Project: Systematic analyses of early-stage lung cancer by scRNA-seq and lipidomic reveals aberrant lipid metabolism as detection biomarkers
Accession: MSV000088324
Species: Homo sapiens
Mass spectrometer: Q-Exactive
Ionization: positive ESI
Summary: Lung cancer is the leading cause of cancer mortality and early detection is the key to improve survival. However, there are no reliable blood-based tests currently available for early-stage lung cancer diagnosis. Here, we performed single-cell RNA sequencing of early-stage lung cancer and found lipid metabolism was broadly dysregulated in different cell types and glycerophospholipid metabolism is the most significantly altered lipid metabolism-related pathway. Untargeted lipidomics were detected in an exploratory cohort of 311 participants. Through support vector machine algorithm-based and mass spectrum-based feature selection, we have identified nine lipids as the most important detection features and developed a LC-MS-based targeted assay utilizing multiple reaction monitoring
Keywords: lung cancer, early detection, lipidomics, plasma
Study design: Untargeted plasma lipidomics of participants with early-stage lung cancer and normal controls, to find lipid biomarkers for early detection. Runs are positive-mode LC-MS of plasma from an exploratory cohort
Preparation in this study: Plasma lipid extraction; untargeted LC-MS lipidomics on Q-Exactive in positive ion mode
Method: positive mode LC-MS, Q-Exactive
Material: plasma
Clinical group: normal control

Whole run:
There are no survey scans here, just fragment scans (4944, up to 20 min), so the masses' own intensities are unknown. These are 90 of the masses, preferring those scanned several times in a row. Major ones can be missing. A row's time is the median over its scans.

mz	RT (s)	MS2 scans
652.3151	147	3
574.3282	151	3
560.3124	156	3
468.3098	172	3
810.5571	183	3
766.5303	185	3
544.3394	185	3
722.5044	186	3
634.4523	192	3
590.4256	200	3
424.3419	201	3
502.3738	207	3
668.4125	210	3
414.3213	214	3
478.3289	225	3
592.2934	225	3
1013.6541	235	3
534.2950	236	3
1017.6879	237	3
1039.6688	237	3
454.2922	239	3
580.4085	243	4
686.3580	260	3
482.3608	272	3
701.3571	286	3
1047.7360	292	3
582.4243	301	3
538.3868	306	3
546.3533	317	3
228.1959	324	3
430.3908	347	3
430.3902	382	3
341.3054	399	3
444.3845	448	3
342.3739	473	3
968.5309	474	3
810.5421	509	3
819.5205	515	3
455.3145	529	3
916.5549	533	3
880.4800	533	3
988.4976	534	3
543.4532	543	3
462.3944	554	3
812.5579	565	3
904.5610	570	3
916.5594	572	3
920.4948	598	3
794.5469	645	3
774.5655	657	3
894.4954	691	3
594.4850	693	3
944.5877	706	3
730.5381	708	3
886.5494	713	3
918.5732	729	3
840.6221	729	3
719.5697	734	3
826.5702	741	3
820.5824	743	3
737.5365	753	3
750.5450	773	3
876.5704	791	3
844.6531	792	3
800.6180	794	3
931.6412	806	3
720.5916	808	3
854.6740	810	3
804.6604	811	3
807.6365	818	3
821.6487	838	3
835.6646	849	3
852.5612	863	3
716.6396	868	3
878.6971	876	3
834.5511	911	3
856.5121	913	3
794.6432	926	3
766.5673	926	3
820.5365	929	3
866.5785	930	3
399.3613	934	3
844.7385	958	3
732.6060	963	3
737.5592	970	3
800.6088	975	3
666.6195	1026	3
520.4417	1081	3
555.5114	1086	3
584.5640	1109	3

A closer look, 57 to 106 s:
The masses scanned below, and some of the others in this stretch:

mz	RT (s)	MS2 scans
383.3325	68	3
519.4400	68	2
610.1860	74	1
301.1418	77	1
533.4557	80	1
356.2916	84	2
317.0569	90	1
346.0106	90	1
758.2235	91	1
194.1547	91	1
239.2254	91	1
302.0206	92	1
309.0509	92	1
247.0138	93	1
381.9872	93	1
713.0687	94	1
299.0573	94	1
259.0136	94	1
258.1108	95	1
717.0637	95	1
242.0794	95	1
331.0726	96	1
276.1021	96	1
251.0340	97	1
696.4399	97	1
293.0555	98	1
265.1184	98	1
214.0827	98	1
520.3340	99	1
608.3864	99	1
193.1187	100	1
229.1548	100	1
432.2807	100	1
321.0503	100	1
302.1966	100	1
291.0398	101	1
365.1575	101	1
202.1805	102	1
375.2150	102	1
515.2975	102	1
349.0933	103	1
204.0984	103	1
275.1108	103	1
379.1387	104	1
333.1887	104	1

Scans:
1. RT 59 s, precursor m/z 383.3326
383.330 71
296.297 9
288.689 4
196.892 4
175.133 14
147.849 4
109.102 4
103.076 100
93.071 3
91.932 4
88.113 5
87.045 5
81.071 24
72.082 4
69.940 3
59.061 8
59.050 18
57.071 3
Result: Ion formula probably C27H43O+. This scan alone may not settle the call. Some main peaks are unassigned, so the spectrum may be mixed.

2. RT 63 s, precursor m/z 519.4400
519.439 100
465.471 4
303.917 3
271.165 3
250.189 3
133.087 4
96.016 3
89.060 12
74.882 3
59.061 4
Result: Ion formula C31H60NaO4+; adduct and structure open. Another ion of the same compound would help confirm this.

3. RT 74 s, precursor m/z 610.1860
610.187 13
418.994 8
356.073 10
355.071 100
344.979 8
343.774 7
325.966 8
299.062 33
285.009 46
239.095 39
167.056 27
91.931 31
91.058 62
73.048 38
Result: Likely siloxane background ion.

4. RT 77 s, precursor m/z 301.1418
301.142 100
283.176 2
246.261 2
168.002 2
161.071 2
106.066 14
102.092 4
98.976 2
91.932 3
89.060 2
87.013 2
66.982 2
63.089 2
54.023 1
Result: Fragments with one fitting formula: 106.066 C7H8N+, 89.060 C4H9O2+. Often a marker: 89.060 (polyethylene glycol unit); isomers are possible. Formula: undetermined. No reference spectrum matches.

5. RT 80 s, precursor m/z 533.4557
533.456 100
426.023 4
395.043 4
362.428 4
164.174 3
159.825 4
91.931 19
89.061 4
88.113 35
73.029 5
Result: Ion formula C32H62NaO4+; adduct and structure open. Another ion of the same compound would help confirm this.

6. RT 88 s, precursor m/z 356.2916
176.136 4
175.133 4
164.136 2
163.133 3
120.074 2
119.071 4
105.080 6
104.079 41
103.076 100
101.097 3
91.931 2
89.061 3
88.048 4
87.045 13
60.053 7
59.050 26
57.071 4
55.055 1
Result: Fragments with one fitting formula: 87.045 C4H7O2+, 59.050 C3H7O+. Formula: undetermined. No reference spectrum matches.

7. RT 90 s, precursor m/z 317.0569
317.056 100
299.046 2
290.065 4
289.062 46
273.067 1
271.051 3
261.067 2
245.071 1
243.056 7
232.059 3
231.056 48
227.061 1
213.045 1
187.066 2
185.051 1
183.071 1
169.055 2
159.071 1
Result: Losses from the precursor: C2H2O3 to 243.056, C3H2O3 to 231.056. Candidate ion formulas, none certain: C9H19O8P2+, score 0.14. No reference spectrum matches.

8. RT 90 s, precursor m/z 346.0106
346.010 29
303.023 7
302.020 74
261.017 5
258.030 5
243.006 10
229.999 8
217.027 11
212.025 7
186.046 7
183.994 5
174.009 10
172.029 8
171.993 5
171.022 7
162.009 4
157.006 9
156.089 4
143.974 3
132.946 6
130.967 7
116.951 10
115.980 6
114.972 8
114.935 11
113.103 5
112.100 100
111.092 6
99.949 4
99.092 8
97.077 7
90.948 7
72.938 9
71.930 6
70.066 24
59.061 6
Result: Fragments with one fitting formula: 111.092 C6H11N2+, 99.092 C5H11N2+, 97.077 C5H9N2+, 70.066 C4H8N+, 59.061 C2H7N2+. Often a marker: 70.066 (proline immonium); isomers are possible. Formula: undetermined. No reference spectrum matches.

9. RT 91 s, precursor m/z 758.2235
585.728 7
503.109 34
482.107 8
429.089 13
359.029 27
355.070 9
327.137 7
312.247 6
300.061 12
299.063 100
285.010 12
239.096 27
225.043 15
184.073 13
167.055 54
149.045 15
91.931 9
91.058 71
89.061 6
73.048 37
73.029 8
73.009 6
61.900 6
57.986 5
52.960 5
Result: Likely siloxane background ion.

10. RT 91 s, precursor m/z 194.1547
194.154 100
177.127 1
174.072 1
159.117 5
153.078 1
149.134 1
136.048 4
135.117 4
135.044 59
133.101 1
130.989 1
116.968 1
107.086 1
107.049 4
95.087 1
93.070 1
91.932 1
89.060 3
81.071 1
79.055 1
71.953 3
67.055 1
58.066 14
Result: C12H20NO+; most likely C12H19NO as [M+H]+. No structure assigned.

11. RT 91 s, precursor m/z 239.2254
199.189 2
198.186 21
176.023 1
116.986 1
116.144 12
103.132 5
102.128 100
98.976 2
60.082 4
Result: Fragments with one fitting formula: 116.144 C7H18N+, 102.128 C6H16N+. Formula: undetermined. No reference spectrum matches.

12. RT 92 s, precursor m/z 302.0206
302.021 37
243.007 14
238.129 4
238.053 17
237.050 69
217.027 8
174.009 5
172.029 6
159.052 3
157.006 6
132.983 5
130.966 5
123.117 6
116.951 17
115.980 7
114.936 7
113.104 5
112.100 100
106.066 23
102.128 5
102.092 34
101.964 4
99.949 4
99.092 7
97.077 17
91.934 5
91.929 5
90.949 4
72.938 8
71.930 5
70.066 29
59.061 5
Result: Fragments with one fitting formula: 99.092 C5H11N2+, 97.077 C5H9N2+, 70.066 C4H8N+. Often a marker: 70.066 (proline immonium); isomers are possible. Formula: undetermined. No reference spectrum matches.

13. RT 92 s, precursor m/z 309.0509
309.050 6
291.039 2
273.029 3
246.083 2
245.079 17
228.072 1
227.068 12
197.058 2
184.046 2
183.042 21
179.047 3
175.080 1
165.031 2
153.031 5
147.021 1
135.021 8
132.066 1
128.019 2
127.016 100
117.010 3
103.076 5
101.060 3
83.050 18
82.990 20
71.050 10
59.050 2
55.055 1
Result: Ion formula probably C7H19O9P2+.
Peaks:
71.050 C4H7O+
82.990 H4O3P+
83.050 C5H7O+
103.076 C5H11O2+
127.016 C2H8O4P+
135.021 C4H8O3P+
153.031 C4H10O4P+
183.042 C5H12O5P+
227.068 C7H16O6P+
309.050 C7H19O9P2+ precursor
Chance of each structure for C7H18O9P2 [M+H]+:
COP(=O)(OC)OCC(CO)(CO)COP(O)O (in silico): 0.14
something else: 0.86

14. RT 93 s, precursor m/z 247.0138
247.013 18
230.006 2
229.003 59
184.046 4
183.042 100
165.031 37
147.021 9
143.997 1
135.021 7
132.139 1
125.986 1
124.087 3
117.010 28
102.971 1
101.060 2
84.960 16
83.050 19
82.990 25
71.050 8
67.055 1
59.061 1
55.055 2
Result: C5H13O7P2+; most likely C5H12O7P2 as [M+H]+. No structure assigned.
Peaks:
71.050 C4H7O+
82.990 H4O3P+
83.050 C5H7O+
135.021 C4H8O3P+
147.021 C5H8O3P+
165.031 C5H10O4P+
229.003 C5H11O6P2+
247.013 C5H13O7P2+ precursor

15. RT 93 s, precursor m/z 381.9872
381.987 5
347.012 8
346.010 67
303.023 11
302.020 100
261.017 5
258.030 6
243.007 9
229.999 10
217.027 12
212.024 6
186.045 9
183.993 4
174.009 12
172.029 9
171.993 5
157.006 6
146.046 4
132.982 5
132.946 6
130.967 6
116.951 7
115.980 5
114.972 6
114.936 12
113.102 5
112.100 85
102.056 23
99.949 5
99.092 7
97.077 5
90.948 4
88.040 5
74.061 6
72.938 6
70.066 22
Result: Likely iron adduct ion: FeC13H12NO9+.

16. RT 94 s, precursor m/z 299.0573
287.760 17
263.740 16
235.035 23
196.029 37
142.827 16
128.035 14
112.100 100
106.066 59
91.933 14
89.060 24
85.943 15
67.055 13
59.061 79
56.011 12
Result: Fragments with one fitting formula: 128.035 C5H6NO3+, 106.066 C7H8N+, 89.060 C4H9O2+, 67.055 C5H7+, 59.061 C2H7N2+. Often a marker: 89.060 (polyethylene glycol unit); isomers are possible. Formula: undetermined. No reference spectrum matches.

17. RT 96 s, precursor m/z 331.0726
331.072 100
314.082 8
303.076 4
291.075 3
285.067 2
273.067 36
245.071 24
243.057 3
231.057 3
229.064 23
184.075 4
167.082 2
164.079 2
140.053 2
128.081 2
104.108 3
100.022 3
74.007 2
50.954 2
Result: Losses from the precursor: C3H2O3 to 245.071. Fragments with one fitting formula: 104.108 C5H14NO+. Candidate ion formulas, none certain: C14H16N2NaO4S+, score 0.15; C11H15N4O6S+, score 0.09. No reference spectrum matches.

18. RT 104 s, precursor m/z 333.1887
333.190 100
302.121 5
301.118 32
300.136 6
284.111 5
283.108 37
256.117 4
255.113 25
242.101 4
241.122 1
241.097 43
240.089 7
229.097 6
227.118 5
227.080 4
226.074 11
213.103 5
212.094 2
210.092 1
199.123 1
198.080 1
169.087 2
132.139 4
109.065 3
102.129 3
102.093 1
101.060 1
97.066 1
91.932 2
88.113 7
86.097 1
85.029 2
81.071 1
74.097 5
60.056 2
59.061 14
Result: Fragments with one fitting formula: 132.139 C7H18NO+, 102.129 C6H16N+, 88.113 C5H14N+, 74.097 C4H12N+, 59.061 C2H7N2+. Formula: undetermined. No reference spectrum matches.

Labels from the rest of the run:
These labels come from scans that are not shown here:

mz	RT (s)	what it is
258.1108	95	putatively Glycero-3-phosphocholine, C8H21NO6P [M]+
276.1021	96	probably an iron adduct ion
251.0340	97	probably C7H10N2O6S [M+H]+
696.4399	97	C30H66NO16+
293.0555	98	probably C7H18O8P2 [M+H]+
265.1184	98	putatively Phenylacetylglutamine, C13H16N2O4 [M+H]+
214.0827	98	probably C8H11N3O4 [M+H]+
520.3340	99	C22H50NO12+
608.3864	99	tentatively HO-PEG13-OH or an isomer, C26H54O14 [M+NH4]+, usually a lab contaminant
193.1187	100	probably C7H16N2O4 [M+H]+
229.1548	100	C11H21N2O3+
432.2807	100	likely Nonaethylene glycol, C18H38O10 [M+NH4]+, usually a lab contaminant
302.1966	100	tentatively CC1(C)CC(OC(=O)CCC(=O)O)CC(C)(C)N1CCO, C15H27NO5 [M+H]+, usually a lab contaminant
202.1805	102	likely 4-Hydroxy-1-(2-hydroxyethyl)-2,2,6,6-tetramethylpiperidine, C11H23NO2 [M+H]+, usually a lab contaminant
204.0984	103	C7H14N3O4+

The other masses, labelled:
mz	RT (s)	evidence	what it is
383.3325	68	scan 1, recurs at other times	tentatively C27H43O+ (the spectrum may be mixed) (perhaps background, or a peak's tail)
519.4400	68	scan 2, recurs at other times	probably C31H60NaO4+ (perhaps background, or a peak's tail)
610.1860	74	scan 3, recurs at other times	probably a siloxane background ion (perhaps background, or a peak's tail)
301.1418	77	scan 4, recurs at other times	unknown (perhaps background, or a peak's tail)
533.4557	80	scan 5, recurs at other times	probably C32H62NaO4+ (perhaps background, or a peak's tail)
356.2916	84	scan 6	unknown
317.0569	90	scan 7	unknown
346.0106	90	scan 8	unknown
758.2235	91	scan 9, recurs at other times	probably a siloxane background ion (perhaps background, or a peak's tail)
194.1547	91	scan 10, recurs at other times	probably C12H19NO [M+H]+ (perhaps background, or a peak's tail)
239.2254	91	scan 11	unknown
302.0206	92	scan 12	unknown
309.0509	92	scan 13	tentatively C7H19O9P2+
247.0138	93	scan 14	probably C5H12O7P2 [M+H]+
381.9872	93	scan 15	probably an iron adduct ion
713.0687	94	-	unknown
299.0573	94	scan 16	unknown
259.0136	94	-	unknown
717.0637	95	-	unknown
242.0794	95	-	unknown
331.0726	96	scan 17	unknown
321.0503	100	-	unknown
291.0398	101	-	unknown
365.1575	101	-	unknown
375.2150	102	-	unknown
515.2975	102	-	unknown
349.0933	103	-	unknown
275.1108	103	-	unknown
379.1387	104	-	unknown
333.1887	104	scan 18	unknown